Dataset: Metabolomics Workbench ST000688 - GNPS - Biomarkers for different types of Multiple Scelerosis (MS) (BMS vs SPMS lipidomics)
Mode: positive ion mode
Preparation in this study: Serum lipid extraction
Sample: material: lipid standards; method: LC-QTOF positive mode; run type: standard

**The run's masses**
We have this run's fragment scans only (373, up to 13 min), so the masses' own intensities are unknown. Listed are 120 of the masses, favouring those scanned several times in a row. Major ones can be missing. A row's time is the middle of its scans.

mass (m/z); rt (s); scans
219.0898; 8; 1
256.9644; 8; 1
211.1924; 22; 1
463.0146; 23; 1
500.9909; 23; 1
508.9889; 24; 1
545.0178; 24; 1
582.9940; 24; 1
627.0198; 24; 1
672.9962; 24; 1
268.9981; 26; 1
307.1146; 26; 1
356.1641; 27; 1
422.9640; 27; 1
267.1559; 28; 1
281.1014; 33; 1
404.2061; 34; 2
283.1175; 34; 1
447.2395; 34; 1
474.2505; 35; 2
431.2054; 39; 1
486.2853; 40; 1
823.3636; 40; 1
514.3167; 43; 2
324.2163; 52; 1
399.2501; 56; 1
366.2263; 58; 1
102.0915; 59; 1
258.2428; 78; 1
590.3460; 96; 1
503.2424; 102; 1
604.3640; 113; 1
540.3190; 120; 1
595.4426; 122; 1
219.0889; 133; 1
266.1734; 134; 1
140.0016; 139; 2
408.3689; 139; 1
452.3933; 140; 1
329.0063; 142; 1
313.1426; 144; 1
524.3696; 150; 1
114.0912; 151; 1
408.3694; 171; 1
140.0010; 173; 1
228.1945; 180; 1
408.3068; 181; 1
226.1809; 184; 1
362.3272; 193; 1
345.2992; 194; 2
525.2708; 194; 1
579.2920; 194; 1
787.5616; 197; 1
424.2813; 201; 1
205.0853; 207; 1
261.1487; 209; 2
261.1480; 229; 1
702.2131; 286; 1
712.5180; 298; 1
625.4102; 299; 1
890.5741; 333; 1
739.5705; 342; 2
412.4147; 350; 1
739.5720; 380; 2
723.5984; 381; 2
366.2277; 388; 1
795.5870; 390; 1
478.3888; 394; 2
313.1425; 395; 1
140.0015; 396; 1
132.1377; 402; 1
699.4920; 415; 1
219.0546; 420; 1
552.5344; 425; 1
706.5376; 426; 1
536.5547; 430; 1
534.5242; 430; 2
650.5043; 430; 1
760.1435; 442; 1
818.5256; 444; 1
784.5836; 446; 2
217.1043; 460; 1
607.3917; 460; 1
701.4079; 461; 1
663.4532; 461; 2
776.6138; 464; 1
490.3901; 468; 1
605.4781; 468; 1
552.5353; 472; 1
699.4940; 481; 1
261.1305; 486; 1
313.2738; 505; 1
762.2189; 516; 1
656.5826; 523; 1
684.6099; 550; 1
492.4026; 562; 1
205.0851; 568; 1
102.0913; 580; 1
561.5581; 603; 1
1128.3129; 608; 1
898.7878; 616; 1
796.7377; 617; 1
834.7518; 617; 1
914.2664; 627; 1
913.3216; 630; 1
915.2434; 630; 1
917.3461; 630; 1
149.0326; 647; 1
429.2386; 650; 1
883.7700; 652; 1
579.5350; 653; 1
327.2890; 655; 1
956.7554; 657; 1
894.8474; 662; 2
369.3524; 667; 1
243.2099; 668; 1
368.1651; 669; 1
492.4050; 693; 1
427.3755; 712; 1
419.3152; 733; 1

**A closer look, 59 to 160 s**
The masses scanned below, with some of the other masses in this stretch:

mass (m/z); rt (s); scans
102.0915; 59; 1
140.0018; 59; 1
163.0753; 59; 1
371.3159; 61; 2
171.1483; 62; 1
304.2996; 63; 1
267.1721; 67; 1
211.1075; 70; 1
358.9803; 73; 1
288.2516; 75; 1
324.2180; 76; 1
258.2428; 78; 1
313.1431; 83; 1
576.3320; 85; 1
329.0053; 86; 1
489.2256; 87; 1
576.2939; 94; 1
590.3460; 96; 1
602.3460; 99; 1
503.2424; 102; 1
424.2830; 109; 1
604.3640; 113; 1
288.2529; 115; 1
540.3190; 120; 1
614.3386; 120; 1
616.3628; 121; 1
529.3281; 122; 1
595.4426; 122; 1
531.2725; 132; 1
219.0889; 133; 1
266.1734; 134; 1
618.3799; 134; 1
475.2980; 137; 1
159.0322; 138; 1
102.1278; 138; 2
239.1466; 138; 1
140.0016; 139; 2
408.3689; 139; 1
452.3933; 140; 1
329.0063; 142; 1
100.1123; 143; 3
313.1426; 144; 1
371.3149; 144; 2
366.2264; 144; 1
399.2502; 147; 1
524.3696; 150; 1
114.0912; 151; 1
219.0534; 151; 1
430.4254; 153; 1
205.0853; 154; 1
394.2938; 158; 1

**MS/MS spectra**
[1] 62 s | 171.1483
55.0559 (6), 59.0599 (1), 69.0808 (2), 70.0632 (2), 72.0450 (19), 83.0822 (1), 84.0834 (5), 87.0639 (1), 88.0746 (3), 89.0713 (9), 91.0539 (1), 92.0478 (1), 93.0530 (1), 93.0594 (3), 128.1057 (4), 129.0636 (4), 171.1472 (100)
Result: Tentative composition C9H19N2O+. This spectrum alone may not be enough to confirm it. Estimated probability 0.74.
Annotated peaks:
  171.1472 C9H19N2O+ (precursor)
  128.1057 C7H14NO+ (loss of C2H5N)
  91.0539 C7H7+
  89.0713 C3H9N2O+ (loss of C6H10)
  88.0746 C4H10NO+ (loss of C5H9N)
  72.0450 C3H6NO+ (loss of C6H13N)

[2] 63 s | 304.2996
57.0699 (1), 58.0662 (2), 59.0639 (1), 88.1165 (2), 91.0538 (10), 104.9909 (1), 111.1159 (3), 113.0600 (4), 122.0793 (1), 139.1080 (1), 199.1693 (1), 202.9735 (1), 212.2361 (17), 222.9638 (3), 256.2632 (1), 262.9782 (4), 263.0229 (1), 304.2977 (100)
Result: [M]+ of C21H38N: Benzododecinium, CCCCCCCCCCCC[N+](C)(C)Cc1ccccc1, or an isomer much like it. Estimated probability 0.90. Class: Benzene and substituted derivatives. This scan alone may not settle the call.
Annotated peaks:
  304.2977 C21H38N+ (precursor)
  212.2361 C14H30N+ (loss of C7H8)
  111.1159 C8H15+
  91.0538 C7H7+
  57.0699 C4H9+

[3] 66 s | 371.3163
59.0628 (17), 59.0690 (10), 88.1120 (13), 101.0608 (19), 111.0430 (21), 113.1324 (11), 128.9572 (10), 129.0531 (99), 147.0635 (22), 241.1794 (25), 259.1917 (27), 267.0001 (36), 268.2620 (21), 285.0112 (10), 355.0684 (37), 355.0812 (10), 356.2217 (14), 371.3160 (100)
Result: C22H43O4+; most likely C22H42O4 as [M+H]+. No structure assigned.

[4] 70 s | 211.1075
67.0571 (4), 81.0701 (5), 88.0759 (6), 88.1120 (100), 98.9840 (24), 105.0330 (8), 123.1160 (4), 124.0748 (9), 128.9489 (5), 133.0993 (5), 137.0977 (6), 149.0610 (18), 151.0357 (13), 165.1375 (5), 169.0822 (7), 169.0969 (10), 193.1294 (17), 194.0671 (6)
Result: Tentative composition C10H15N2O3+. This spectrum alone may not be enough to confirm it.

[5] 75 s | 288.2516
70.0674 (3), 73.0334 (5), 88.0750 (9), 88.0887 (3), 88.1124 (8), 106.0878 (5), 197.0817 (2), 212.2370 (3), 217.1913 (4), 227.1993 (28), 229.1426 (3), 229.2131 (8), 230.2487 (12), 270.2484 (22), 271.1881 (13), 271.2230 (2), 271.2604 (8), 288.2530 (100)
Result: The ion is C16H34NO3+. This scan alone may not settle the call.

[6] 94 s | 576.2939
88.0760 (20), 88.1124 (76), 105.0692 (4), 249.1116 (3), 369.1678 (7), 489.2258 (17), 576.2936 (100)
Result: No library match. Formula candidates: C34H42NO7+, score 0.19; C27H47NO10P+, score 0.10. Low-mass fragments fit 105.0692 C8H9+, 88.1124 C5H14N+, 88.0760 C4H10NO+.

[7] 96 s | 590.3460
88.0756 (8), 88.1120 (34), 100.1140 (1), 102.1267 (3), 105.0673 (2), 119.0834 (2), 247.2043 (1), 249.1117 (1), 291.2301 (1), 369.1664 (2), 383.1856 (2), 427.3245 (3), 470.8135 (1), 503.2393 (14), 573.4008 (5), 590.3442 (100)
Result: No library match. Formula: undetermined. Low-mass fragments fit 102.1267 C6H16N+, 88.1120 C5H14N+, 88.0756 C4H10NO+.

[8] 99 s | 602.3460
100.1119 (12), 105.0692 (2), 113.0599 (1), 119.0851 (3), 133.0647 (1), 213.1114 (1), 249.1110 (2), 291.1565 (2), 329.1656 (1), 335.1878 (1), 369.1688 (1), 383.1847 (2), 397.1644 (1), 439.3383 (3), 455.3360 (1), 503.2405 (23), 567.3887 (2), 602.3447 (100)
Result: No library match. Formula: undetermined. Low-mass fragments fit 119.0851 C9H11+, 105.0692 C8H9+, 100.1119 C6H14N+.

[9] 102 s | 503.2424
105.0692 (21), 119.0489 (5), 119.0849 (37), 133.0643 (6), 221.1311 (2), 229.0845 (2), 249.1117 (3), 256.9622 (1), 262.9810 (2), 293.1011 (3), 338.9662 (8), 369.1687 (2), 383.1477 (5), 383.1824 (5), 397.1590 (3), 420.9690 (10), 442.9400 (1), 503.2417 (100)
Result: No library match. Formula candidates: C31H35O6+, score 0.36. Low-mass fragments fit 119.0849 C9H11+, 105.0692 C8H9+.

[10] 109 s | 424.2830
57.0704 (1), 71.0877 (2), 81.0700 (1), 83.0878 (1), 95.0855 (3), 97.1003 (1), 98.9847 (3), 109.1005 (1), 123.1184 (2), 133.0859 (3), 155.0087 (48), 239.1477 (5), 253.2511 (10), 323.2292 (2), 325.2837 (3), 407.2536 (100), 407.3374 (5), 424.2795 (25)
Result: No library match. Formula candidates: C25H39NNaO3+, score 0.11. Losses from the precursor: NH3 to 407.2536.

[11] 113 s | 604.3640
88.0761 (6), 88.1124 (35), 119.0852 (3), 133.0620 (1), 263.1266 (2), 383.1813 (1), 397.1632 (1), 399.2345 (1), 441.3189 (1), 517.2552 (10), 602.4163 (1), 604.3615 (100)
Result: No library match. Formula: undetermined. Low-mass fragments fit 119.0852 C9H11+, 88.1124 C5H14N+, 88.0761 C4H10NO+.

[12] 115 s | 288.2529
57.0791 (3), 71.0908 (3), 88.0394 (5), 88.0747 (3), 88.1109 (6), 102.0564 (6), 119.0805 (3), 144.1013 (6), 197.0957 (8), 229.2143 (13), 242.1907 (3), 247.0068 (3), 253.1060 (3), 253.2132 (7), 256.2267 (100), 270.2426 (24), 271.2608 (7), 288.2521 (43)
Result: C16H34NO3+; most likely C16H33NO3 as [M+H]+. No structure assigned. Estimated probability 0.79.
Annotated peaks:
  288.2521 C16H34NO3+ (precursor)
  270.2426 C16H32NO2+ (loss of H2O)
  256.2267 C15H30NO2+ (loss of CH4O)
  229.2143 C14H29O2+ (loss of C2H5NO)
  144.1013 C7H14NO2+
  88.1109 C5H14N+
  88.0394 C3H6NO2+

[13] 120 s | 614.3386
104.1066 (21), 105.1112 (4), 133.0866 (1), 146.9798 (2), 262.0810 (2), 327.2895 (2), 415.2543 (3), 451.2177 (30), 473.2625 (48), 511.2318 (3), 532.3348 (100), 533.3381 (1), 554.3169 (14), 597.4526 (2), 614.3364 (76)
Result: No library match. Formula: undetermined. Losses from the precursor: C2H4O2 to 554.3169. Low-mass fragments fit 104.1066 C5H14NO+. Commonly read as 104.1066 (choline), though other structures fit.

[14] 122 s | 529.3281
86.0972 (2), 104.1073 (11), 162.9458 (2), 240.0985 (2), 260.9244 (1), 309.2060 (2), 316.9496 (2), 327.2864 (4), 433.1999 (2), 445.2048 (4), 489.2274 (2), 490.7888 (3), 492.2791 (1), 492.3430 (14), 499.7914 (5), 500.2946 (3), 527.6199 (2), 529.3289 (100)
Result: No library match. Formula: undetermined. Low-mass fragments fit 104.1073 C5H14NO+. Commonly read as 104.1073 (choline), though other structures fit.

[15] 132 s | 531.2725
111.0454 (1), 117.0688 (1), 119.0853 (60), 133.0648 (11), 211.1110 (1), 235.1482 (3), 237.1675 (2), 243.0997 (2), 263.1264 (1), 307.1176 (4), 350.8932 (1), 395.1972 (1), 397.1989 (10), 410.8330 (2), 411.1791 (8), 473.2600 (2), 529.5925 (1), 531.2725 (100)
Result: Tentative composition C33H39O6+. Another ion of the same compound would help confirm this. Estimated probability 0.77.
Annotated peaks:
  531.2725 C33H39O6+ (precursor)
  411.1791 C24H27O6+
  397.1989 C24H29O5+
  307.1176 C16H19O6+
  235.1482 C18H19+
  133.0648 C9H9O+
  119.0853 C9H11+

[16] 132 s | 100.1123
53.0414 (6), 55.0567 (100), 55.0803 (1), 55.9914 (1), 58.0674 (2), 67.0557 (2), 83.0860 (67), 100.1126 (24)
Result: The ion is C6H14N+. Some main peaks are unassigned, so the spectrum may be mixed.

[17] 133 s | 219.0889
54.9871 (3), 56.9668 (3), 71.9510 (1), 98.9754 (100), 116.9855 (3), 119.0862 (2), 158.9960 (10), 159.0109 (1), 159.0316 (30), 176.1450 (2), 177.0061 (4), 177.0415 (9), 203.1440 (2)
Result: Reads as metal adduct ion. Estimated probability 0.71.

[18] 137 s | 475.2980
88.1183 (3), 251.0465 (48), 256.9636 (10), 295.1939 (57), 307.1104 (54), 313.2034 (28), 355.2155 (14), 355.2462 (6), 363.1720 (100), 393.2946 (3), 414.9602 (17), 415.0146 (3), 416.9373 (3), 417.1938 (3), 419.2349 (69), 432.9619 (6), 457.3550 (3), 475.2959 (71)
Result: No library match. Formula candidates: C27H43N2O3S+, score 0.17. Losses from the precursor: C4H8 to 419.2349.

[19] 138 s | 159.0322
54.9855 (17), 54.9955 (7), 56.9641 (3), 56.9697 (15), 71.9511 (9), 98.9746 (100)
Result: Reads as inorganic or metal-containing ion. Estimated probability 0.80.

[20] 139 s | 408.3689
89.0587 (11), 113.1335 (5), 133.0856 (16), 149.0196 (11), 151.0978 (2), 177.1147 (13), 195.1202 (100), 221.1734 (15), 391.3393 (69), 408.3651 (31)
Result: The ion is C22H50NO5+.

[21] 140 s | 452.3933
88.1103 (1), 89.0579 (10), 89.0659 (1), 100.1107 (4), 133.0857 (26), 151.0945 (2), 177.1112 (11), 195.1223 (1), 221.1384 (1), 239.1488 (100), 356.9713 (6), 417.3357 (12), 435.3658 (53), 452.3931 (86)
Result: [M+NH4]+ of C24H50O6; a weak lead is CCCCCCCCCCCCCCOCCOCCOCCOCCOCCO or something close to it. Estimated probability 0.51. Class: Organooxygen compounds.
Annotated peaks:
  452.3931 C24H54NO6+ (precursor)
  435.3658 C24H51O6+ (loss of NH3)
  239.1488 C10H23O6+
Chance of each structure for C24H50O6 [M+NH4]+:
  CCCCCCCCCCCCCCOCCOCCOCCOCCOCCO 43%
  CCCCCCCCCCCCC(C)OCCOCCOCCOCCOCCO (in silico) 5%
  none of these 52%

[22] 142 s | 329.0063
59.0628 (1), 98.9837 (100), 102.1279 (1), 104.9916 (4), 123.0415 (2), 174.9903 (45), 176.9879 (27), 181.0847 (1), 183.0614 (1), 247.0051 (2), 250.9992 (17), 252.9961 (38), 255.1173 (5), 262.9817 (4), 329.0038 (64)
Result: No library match. Formula candidates: C9H12N2NaO6P2+, score 0.13.

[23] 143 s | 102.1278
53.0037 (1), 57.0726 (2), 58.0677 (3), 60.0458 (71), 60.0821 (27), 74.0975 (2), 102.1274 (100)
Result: Tentative composition C6H16N+.

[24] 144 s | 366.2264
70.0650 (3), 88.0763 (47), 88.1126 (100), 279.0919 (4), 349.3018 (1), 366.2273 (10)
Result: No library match. Formula candidates: C20H32NO5+, score 0.61. Assuming C20H32NO5+: assigned ions: 88.1126 C5H14N+, 88.0763 C4H10NO+.

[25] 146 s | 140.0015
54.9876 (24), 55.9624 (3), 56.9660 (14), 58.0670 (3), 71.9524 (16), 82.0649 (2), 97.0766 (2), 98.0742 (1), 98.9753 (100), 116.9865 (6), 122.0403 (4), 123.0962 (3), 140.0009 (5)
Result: Reads as inorganic or metal-containing ion. Estimated probability 0.80.

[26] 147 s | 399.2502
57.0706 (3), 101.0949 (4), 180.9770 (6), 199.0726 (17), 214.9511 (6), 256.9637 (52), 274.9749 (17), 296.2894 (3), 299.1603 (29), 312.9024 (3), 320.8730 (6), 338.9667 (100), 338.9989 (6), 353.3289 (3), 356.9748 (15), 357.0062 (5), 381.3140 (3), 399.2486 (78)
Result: Tentative composition C18H40O7P+.

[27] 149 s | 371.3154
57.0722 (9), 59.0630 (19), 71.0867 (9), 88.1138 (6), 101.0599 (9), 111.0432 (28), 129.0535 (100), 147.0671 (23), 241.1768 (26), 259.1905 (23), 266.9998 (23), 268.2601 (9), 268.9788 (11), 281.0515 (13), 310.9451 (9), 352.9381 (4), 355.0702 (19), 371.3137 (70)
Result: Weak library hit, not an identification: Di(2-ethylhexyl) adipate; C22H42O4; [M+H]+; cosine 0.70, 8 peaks. Formula candidates: C22H43O4+, score 0.27. Low-mass fragments fit 101.0599 C5H9O2+.

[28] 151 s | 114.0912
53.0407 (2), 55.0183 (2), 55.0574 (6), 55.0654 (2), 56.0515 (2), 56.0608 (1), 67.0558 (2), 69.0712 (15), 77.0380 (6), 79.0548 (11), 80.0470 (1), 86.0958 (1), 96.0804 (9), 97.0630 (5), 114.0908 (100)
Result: Tentative composition C6H12NO+. This spectrum alone may not be enough to confirm it.

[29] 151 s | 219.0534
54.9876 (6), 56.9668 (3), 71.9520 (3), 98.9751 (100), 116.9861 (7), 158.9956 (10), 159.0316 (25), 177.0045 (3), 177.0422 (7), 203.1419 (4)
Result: Reads as metal adduct ion. Estimated probability 0.60.

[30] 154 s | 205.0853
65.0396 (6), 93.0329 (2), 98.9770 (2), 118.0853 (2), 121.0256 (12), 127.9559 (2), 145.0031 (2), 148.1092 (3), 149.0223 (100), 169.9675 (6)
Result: [M+H-H2O]+ of C12H14O4; probably Monobutyl phthalate, CCCCOC(=O)c1ccccc1C(=O)O or a near isomer. Estimated probability 0.81. Class: Benzene and substituted derivatives.
Annotated peaks:
  149.0223 C8H5O3+ (loss of C4H8)
Chance of each structure for C12H14O4 [M+H-H2O]+:
  Monobutyl phthalate, CCCCOC(=O)c1ccccc1C(=O)O 39%
  none of these 61%

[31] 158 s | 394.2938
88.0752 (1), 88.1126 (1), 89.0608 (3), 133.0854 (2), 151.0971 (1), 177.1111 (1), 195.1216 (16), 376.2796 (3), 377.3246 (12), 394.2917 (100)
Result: C21H41NNaO4+; most likely C21H41NO4 as [M+Na]+. No structure assigned. Estimated probability 0.72.
Annotated peaks:
  394.2917 C21H41NNaO4+ (precursor)
  376.2796 C21H39NNaO3+ (loss of H2O)
  88.1126 C5H14N+
  88.0752 C4H10NO+

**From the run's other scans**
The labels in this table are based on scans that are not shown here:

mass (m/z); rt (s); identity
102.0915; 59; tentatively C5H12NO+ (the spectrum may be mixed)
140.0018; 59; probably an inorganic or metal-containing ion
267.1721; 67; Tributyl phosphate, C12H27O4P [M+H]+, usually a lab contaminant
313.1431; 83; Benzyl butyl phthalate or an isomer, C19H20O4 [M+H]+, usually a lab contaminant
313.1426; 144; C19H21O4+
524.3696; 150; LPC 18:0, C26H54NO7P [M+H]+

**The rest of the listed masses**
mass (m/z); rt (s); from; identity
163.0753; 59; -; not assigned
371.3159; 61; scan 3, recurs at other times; probably C22H42O4 [M+H]+ (perhaps background, or a peak's tail)
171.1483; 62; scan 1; tentatively C9H19N2O+
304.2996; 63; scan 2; likely Benzododecinium or an isomer, C21H38N [M]+, usually a lab contaminant
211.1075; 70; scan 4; tentatively C10H15N2O3+
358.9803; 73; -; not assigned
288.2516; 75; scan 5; probably C16H34NO3+
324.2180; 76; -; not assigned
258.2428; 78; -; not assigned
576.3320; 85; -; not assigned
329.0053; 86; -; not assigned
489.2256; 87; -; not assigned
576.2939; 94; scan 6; not assigned
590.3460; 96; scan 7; not assigned
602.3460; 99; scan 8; not assigned
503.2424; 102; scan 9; not assigned
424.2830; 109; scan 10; not assigned
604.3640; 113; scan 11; not assigned
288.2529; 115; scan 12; probably C16H33NO3 [M+H]+
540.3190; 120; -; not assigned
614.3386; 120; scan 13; not assigned
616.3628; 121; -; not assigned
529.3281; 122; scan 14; not assigned
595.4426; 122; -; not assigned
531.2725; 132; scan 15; tentatively C33H39O6+
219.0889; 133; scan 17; probably a metal adduct ion
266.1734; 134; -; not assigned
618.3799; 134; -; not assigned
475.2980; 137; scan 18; not assigned
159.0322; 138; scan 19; probably an inorganic or metal-containing ion
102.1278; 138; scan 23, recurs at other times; tentatively C6H16N+ (perhaps background, or a peak's tail)
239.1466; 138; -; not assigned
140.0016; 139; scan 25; probably an inorganic or metal-containing ion
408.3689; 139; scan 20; probably C22H50NO5+
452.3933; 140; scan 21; tentatively CCCCCCCCCCCCCCOCCOCCOCCOCCOCCO or an isomer, C24H50O6 [M+NH4]+, usually a lab contaminant
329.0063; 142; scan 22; not assigned
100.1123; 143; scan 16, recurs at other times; probably C6H14N+ (the spectrum may be mixed) (perhaps background, or a peak's tail)
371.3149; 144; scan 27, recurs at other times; not assigned (perhaps background, or a peak's tail)
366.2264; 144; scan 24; not assigned
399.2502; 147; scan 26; tentatively C18H40O7P+
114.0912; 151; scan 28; tentatively C6H12NO+
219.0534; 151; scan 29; probably a metal adduct ion
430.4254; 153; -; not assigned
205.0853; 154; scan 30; likely Monobutyl phthalate or an isomer, C12H14O4 [M+H-H2O]+, usually a lab contaminant
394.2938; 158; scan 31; probably C21H41NO4 [M+Na]+